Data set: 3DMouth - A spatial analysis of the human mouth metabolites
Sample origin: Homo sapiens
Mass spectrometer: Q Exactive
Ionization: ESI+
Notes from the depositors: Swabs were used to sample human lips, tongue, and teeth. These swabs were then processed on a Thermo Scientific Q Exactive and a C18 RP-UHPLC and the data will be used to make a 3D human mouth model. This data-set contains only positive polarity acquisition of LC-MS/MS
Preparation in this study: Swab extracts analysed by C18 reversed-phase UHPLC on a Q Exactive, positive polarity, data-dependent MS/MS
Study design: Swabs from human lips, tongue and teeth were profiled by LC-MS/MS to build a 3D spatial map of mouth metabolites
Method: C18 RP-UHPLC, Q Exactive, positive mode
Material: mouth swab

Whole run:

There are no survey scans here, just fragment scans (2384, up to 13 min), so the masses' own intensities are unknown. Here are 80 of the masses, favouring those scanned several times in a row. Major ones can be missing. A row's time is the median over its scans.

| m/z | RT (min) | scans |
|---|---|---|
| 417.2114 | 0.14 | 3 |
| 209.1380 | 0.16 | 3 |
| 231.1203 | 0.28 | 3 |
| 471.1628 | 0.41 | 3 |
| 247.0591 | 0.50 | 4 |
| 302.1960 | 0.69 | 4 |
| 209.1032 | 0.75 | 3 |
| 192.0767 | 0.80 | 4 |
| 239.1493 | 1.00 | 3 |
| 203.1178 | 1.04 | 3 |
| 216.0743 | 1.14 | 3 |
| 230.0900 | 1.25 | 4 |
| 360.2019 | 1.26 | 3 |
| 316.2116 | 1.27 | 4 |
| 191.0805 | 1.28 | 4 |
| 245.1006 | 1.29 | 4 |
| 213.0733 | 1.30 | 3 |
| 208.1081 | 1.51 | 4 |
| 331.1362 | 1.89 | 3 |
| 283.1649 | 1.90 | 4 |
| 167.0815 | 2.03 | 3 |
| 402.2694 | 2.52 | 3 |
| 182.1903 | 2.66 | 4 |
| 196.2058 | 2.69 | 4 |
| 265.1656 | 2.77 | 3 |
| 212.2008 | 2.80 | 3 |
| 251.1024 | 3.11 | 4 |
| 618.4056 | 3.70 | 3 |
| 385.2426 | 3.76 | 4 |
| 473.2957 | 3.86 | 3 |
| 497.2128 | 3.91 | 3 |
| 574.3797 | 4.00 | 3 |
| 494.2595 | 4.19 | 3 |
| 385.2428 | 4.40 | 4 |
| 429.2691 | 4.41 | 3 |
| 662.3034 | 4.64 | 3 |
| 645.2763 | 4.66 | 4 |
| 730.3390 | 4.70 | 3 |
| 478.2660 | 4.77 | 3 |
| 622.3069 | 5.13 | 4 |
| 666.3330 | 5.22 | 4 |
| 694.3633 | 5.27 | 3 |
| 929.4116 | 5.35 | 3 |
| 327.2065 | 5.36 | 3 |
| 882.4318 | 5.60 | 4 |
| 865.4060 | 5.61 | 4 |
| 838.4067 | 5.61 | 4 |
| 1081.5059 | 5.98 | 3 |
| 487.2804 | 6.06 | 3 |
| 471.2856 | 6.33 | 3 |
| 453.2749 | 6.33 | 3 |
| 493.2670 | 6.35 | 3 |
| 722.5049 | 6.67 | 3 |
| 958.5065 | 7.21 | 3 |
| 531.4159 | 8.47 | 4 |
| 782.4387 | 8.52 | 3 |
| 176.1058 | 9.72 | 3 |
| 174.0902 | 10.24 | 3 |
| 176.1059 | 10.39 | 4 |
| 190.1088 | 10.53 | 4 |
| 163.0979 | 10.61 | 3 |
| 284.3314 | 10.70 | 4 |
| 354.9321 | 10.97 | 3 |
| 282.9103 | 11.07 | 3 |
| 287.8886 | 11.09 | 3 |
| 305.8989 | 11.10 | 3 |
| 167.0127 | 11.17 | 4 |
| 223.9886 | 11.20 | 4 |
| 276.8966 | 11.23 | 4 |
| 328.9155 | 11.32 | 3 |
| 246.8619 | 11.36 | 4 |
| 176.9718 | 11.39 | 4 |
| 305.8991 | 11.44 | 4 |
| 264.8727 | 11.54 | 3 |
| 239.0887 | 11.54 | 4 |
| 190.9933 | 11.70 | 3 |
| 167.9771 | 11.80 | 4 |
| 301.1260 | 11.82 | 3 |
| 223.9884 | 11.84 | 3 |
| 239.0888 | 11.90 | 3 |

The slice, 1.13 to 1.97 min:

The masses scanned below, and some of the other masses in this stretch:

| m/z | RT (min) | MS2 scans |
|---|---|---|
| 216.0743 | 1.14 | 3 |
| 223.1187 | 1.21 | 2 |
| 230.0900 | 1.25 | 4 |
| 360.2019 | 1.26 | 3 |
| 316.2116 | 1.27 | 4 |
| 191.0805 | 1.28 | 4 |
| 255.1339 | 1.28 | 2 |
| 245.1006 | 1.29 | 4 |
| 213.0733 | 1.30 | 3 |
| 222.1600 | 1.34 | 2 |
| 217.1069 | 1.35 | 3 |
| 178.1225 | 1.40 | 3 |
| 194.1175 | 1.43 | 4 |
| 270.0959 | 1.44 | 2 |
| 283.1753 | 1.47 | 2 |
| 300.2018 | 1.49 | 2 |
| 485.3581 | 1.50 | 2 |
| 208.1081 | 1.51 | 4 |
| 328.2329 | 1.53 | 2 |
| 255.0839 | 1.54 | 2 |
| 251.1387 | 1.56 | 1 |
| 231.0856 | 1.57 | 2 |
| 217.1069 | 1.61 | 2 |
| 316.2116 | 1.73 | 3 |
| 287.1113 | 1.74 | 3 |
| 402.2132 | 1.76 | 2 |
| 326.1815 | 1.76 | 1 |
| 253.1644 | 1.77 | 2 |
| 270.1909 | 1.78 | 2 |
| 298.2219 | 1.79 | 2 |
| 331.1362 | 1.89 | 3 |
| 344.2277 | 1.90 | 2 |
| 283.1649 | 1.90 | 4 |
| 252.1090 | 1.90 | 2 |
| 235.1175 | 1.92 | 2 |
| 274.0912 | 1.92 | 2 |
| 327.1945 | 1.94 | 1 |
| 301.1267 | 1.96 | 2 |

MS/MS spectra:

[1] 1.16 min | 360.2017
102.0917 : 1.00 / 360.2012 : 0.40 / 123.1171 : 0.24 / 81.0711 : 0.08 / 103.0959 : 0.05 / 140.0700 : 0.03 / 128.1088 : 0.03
Likely formula C17H29NO7 ([M+H]+, ion C17H30NO7+). (p = 0.92).
Peak assignments:
102.0917 C5H12NO+
123.1171 C9H15+
360.2012 C17H30NO7+ precursor
Structure candidates for C17H29NO7 [M+H]+, most likely first:
CC1(C)CC(OC(=O)CC(CC(=O)O)C(=O)O)CC(C)(C)N1CCO (in silico) 0.13
something else 0.87

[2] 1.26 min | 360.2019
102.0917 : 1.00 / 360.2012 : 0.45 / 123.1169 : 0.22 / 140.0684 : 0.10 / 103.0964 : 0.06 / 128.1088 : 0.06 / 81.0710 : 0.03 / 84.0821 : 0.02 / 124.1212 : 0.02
Likely formula C17H29NO7 ([M+H]+, ion C17H30NO7+). (p = 0.91).
Peak assignments:
102.0917 C5H12NO+
123.1169 C9H15+
360.2012 C17H30NO7+ precursor
Structure candidates for C17H29NO7 [M+H]+, most likely first:
CC1(C)CC(OC(=O)CC(CC(=O)O)C(=O)O)CC(C)(C)N1CCO (in silico) 0.13
something else 0.87

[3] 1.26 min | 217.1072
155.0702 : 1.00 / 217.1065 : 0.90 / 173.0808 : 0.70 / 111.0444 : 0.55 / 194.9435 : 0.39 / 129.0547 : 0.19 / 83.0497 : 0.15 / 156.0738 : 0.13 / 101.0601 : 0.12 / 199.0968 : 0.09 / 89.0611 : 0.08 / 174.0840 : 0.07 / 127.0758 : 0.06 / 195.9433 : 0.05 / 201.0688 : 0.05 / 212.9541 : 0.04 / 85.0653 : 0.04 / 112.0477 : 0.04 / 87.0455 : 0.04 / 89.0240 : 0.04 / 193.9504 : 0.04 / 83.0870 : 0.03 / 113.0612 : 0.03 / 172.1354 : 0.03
The ion is C10H17O5+. (p = 0.99).
Peak assignments:
83.0497 C5H7O+
85.0653 C5H9O+
101.0601 C5H9O2+
111.0444 C6H7O2+
127.0758 C7H11O2+ (loss of C3H6O3)
129.0547 C6H9O3+ (loss of C4H8O2)
173.0808 C8H13O4+ (loss of C2H4O)
199.0968 C10H15O4+ (loss of H2O)
217.1065 C10H17O5+ precursor

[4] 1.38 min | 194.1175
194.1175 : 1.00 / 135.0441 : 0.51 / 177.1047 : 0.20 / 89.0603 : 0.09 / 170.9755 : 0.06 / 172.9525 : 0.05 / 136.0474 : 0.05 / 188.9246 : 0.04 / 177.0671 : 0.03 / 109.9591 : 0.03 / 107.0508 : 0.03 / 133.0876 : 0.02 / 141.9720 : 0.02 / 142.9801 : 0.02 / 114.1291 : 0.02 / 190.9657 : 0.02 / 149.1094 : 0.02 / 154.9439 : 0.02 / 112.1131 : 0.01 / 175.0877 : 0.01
The ion is C11H16NO2+. (p = 0.98).
Peak assignments:
135.0441 C8H7O2+ (loss of C3H9N)
194.1175 C11H16NO2+ precursor

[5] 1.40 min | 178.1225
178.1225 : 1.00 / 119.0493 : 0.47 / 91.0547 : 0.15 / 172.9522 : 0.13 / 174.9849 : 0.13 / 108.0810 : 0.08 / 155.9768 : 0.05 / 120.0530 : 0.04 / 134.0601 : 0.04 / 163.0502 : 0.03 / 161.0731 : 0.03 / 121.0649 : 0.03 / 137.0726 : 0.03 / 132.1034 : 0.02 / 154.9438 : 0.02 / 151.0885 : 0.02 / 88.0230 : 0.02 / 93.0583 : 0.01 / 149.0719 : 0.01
The ion is C11H16NO+. (p = 1.00).
Peak assignments:
91.0547 C7H7+ (loss of C4H9NO)
108.0810 C7H10N+ (loss of C4H6O)
119.0493 C8H7O+ (loss of C3H9N)
121.0649 C8H9O+ (loss of C3H7N)
134.0601 C8H8NO+ (loss of C3H8)
178.1225 C11H16NO+ precursor

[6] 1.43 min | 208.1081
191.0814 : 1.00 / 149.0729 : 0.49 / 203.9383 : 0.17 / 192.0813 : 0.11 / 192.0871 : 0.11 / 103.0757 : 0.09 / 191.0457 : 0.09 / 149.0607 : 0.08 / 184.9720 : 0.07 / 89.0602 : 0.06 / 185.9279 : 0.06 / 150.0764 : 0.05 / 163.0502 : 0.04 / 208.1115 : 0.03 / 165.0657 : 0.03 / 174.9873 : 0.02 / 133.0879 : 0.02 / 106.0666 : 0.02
The ion is C10H14N3O2+. (p = 0.96).
Peak assignments:
103.0757 C5H11O2+
149.0607 C9H9O2+ (loss of CH5N3)
163.0502 C8H7N2O2+ (loss of C2H7N)
191.0814 C10H11N2O2+ (loss of NH3)

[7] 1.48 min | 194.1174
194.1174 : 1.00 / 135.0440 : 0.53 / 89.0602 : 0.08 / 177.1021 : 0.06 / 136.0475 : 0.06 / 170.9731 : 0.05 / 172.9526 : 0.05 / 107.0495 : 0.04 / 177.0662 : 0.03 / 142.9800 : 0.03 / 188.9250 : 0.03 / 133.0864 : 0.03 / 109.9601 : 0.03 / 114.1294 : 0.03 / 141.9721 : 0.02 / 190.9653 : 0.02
The ion is C11H16NO2+. (p = 0.99).
Peak assignments:
107.0495 C7H7O+ (loss of C4H9NO)
135.0440 C8H7O2+ (loss of C3H9N)
194.1174 C11H16NO2+ precursor

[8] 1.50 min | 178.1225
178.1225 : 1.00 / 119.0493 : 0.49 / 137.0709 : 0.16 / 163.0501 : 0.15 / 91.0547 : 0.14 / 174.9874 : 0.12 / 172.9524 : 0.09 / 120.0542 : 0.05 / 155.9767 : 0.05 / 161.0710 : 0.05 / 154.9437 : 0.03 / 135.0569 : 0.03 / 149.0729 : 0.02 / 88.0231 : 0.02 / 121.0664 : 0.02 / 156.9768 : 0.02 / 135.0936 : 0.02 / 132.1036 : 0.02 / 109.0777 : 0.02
The ion is C11H16NO+. (p = 0.95).
Peak assignments:
91.0547 C7H7+ (loss of C4H9NO)
119.0493 C8H7O+ (loss of C3H9N)
178.1225 C11H16NO+ precursor

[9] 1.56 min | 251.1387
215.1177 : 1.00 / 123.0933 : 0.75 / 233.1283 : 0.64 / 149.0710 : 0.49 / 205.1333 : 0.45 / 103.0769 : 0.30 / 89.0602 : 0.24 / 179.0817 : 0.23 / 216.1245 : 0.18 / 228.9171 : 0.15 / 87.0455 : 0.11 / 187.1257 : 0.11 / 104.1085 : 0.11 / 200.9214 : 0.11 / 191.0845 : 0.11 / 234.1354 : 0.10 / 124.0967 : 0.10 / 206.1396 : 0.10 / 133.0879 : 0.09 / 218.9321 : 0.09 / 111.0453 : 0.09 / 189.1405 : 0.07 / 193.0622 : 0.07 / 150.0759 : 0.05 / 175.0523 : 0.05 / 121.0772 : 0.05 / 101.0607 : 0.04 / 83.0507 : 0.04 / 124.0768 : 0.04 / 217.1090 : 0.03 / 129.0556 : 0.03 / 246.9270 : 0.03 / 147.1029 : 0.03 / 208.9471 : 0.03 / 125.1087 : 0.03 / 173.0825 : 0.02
Best ion formula, uncertain: C13H19N2O3+. This ion alone may not settle the call. (p = 0.67).
Peak assignments:
101.0607 C5H9O2+
111.0453 C6H7O2+
121.0772 C7H9N2+
149.0710 C8H9N2O+
179.0817 C9H11N2O2+ (loss of C4H8O)
193.0622 C9H9N2O3+ (loss of C4H10)
205.1333 C12H17N2O+ (loss of CH2O2)
215.1177 C13H15N2O+ (loss of 2 H2O)
233.1283 C13H17N2O2+ (loss of H2O)

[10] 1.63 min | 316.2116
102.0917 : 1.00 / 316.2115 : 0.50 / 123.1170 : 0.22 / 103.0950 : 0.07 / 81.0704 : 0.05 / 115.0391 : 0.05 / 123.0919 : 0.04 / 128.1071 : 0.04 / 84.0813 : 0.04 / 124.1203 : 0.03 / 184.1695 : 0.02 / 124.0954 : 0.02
Likely formula C16H29NO5 ([M+H]+, ion C16H30NO5+). (p = 0.92). Class: Fatty Acyls.
Peak assignments:
81.0704 C6H9+
102.0917 C5H12NO+
115.0391 C5H7O3+
123.1170 C9H15+
128.1071 C7H14NO+
316.2115 C16H30NO5+ precursor
Structure candidates for C16H29NO5 [M+H]+, most likely first:
COC(=O)CCC(=O)OCCN1C(C)(C)CC(O)CC1(C)C 0.11
CC1(C)CC(OC(=O)CCCC(=O)O)CC(C)(C)N1CCO (in silico) 0.03
COC(=O)CCC(=O)OC1CC(C)(C)N(CCO)C(C)(C)C1 (in silico) 0.03
something else 0.83

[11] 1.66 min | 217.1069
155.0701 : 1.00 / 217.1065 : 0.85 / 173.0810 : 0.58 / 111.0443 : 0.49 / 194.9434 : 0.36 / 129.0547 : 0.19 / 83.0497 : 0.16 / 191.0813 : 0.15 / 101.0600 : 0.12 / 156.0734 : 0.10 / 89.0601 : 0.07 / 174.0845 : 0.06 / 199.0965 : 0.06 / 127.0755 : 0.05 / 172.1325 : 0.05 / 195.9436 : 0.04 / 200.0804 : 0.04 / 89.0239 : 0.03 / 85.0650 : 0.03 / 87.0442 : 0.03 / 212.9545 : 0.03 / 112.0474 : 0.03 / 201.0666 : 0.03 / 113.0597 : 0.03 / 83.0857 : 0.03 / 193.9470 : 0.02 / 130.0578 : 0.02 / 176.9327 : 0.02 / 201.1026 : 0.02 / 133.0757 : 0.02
The ion is C10H17O5+. (p = 0.99).
Peak assignments:
83.0497 C5H7O+
89.0601 C4H9O2+
101.0600 C5H9O2+
111.0443 C6H7O2+
127.0755 C7H11O2+ (loss of C3H6O3)
129.0547 C6H9O3+ (loss of C4H8O2)
173.0810 C8H13O4+ (loss of C2H4O)
199.0965 C10H15O4+ (loss of H2O)
217.1065 C10H17O5+ precursor

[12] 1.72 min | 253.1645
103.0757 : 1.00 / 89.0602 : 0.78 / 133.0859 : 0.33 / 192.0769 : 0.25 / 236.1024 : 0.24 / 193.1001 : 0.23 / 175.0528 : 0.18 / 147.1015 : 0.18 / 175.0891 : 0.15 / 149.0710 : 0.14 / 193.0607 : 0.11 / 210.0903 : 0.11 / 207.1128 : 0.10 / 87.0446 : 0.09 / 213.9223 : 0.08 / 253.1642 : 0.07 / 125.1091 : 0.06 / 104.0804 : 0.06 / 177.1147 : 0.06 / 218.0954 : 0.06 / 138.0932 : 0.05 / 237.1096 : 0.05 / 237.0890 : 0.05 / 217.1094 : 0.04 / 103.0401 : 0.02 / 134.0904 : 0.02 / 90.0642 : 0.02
Likely formula C11H24O6 ([M+H]+, ion C11H25O6+). (p = 0.98). Class: Organooxygen compounds.
Peak assignments:
87.0446 C4H7O2+
89.0602 C4H9O2+
103.0757 C5H11O2+
147.1015 C7H15O3+
253.1642 C11H25O6+ precursor
Structure candidates for C11H24O6 [M+H]+, most likely first:
2,5,8,11,14-Pentaoxahexadecan-16-ol, COCCOCCOCCOCCOCCO 0.19
something else 0.81

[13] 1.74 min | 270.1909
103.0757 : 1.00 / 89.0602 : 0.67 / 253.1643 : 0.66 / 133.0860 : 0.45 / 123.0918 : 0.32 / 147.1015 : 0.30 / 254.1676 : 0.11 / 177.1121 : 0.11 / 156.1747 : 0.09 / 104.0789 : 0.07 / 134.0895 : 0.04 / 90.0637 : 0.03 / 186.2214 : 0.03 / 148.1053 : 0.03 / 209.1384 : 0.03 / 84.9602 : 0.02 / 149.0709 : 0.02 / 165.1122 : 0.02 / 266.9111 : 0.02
Appears at about the same time as scan 12, and the two masses fit one molecule, C11H24O6, as [M+H]+ there and [M+NH4]+ here. 2,5,8,11,14-Pentaoxahexadecan-16-ol, COCCOCCOCCOCCOCCO; C11H24O6, [M+NH4]+. No standard was run. (p = 0.93). Class: Organooxygen compounds.
Peak assignments:
89.0602 C4H9O2+
103.0757 C5H11O2+ (*CCOCCOC)
147.1015 C7H15O3+ (*CCOCCOCCOC)
156.1747 C10H22N+
177.1121 C8H17O4+
253.1643 C11H25O6+ (loss of NH3)
Structure candidates for C11H24O6 [M+NH4]+, most likely first:
2,5,8,11,14-Pentaoxahexadecan-16-ol, COCCOCCOCCOCCOCCO 0.93
something else 0.07

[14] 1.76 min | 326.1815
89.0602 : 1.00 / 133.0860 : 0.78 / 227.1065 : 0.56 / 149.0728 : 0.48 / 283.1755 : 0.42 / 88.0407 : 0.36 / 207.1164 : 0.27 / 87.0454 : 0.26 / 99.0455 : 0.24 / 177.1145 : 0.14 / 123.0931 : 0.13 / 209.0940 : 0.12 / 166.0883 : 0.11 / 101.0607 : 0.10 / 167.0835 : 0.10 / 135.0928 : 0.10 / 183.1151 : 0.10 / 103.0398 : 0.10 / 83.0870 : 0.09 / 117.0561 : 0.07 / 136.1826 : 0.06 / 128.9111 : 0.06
The ion is C13H28NO8+. This scan alone may not settle the call.

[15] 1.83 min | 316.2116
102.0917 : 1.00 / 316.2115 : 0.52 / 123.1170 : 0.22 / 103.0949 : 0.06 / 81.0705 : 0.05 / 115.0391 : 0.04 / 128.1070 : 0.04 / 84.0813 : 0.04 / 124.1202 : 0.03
Likely formula C16H29NO5 ([M+H]+, ion C16H30NO5+). (p = 0.92). Class: Fatty Acyls.
Peak assignments:
81.0705 C6H9+
102.0917 C5H12NO+
115.0391 C5H7O3+
123.1170 C9H15+
128.1070 C7H14NO+
316.2115 C16H30NO5+ precursor
Structure candidates for C16H29NO5 [M+H]+, most likely first:
COC(=O)CCC(=O)OCCN1C(C)(C)CC(O)CC1(C)C 0.11
CC1(C)CC(OC(=O)CCCC(=O)O)CC(C)(C)N1CCO (in silico) 0.03
COC(=O)CCC(=O)OC1CC(C)(C)N(CCO)C(C)(C)C1 (in silico) 0.03
something else 0.83

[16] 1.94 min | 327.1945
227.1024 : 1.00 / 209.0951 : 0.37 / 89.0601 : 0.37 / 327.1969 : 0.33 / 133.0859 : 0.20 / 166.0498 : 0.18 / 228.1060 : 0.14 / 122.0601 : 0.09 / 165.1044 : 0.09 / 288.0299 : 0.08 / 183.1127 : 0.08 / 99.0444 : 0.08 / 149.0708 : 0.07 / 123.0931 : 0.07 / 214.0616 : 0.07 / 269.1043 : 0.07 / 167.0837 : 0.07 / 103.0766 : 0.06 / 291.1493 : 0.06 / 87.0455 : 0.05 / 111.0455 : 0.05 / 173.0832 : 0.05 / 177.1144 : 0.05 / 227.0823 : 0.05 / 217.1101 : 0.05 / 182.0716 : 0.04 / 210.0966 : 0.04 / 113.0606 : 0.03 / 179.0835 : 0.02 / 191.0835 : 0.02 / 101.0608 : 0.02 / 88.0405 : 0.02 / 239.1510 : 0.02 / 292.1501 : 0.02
By mass alone: 99.0444 C5H7O2+, 89.0601 C4H9O2+. Often a marker: 89.0601 (polyethylene glycol unit); isomers are possible.

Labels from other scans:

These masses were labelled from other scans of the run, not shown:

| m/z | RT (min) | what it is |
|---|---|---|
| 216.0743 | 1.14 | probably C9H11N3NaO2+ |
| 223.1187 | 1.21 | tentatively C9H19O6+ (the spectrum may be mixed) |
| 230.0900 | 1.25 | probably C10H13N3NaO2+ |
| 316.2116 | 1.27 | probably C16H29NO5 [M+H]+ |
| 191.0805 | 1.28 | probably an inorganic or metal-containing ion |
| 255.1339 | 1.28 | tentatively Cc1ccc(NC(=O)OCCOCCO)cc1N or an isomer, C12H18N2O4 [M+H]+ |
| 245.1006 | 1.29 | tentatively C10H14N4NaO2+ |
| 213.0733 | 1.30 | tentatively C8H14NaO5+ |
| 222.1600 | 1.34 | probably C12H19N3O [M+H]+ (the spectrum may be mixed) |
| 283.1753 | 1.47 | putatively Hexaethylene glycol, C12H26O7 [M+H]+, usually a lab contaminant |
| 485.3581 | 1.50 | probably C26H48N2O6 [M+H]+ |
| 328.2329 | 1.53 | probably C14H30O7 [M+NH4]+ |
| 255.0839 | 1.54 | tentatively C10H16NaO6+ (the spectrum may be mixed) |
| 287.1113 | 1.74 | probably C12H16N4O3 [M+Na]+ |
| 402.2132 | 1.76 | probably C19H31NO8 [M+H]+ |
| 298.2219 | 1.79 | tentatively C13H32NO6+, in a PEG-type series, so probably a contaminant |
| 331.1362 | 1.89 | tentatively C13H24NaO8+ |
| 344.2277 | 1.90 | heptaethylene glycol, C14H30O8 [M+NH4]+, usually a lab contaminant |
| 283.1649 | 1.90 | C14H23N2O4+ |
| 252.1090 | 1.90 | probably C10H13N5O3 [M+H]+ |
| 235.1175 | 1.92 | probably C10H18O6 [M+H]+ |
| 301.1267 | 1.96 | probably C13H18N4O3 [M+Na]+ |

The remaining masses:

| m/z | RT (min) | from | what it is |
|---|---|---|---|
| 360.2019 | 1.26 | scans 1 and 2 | probably C17H29NO7 [M+H]+ |
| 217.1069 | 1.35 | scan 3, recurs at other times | C10H17O5+ (perhaps background, or a peak's tail) |
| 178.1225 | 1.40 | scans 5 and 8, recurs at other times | C11H16NO+ (perhaps background, or a peak's tail) |
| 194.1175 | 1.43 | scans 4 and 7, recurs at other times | C11H16NO2+ (perhaps background, or a peak's tail) |
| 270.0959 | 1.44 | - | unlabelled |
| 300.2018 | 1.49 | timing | probably [M+NH4]+ of the molecule that gives 283.1753 (putatively Hexaethylene glycol), usually a lab contaminant |
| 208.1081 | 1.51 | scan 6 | C10H14N3O2+ |
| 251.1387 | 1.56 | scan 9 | tentatively C13H19N2O3+ |
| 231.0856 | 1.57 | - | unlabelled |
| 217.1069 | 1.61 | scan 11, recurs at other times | C10H17O5+ (perhaps background, or a peak's tail) |
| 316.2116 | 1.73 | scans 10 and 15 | probably C16H29NO5 [M+H]+ |
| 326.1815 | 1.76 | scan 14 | probably C13H28NO8+ |
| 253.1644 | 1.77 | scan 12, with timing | probably [M+H]+ of the molecule that gives 270.1909 (2,5,8,11,14-Pentaoxahexadecan-16-ol), usually a lab contaminant |
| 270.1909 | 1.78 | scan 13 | 2,5,8,11,14-Pentaoxahexadecan-16-ol, C11H24O6 [M+NH4]+, usually a lab contaminant |
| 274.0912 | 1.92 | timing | probably [M+Na]+ of the molecule that gives 252.1090 (C10H13N5O3) |
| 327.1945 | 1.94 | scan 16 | unlabelled |

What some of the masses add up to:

- At 1.47 min, 2 masses probably come from one molecule, putatively Hexaethylene glycol (C12H26O7), usually a lab contaminant: 283.1753 [M+H]+ and 300.2018 [M+NH4]+.
- At 1.78 min, 2 masses probably come from one molecule, 2,5,8,11,14-Pentaoxahexadecan-16-ol (C11H24O6), usually a lab contaminant: 270.1909 [M+NH4]+ and 253.1644 [M+H]+.
- At 1.90 min, 2 masses probably come from one molecule, C10H13N5O3: 252.1090 [M+H]+ and 274.0912 [M+Na]+.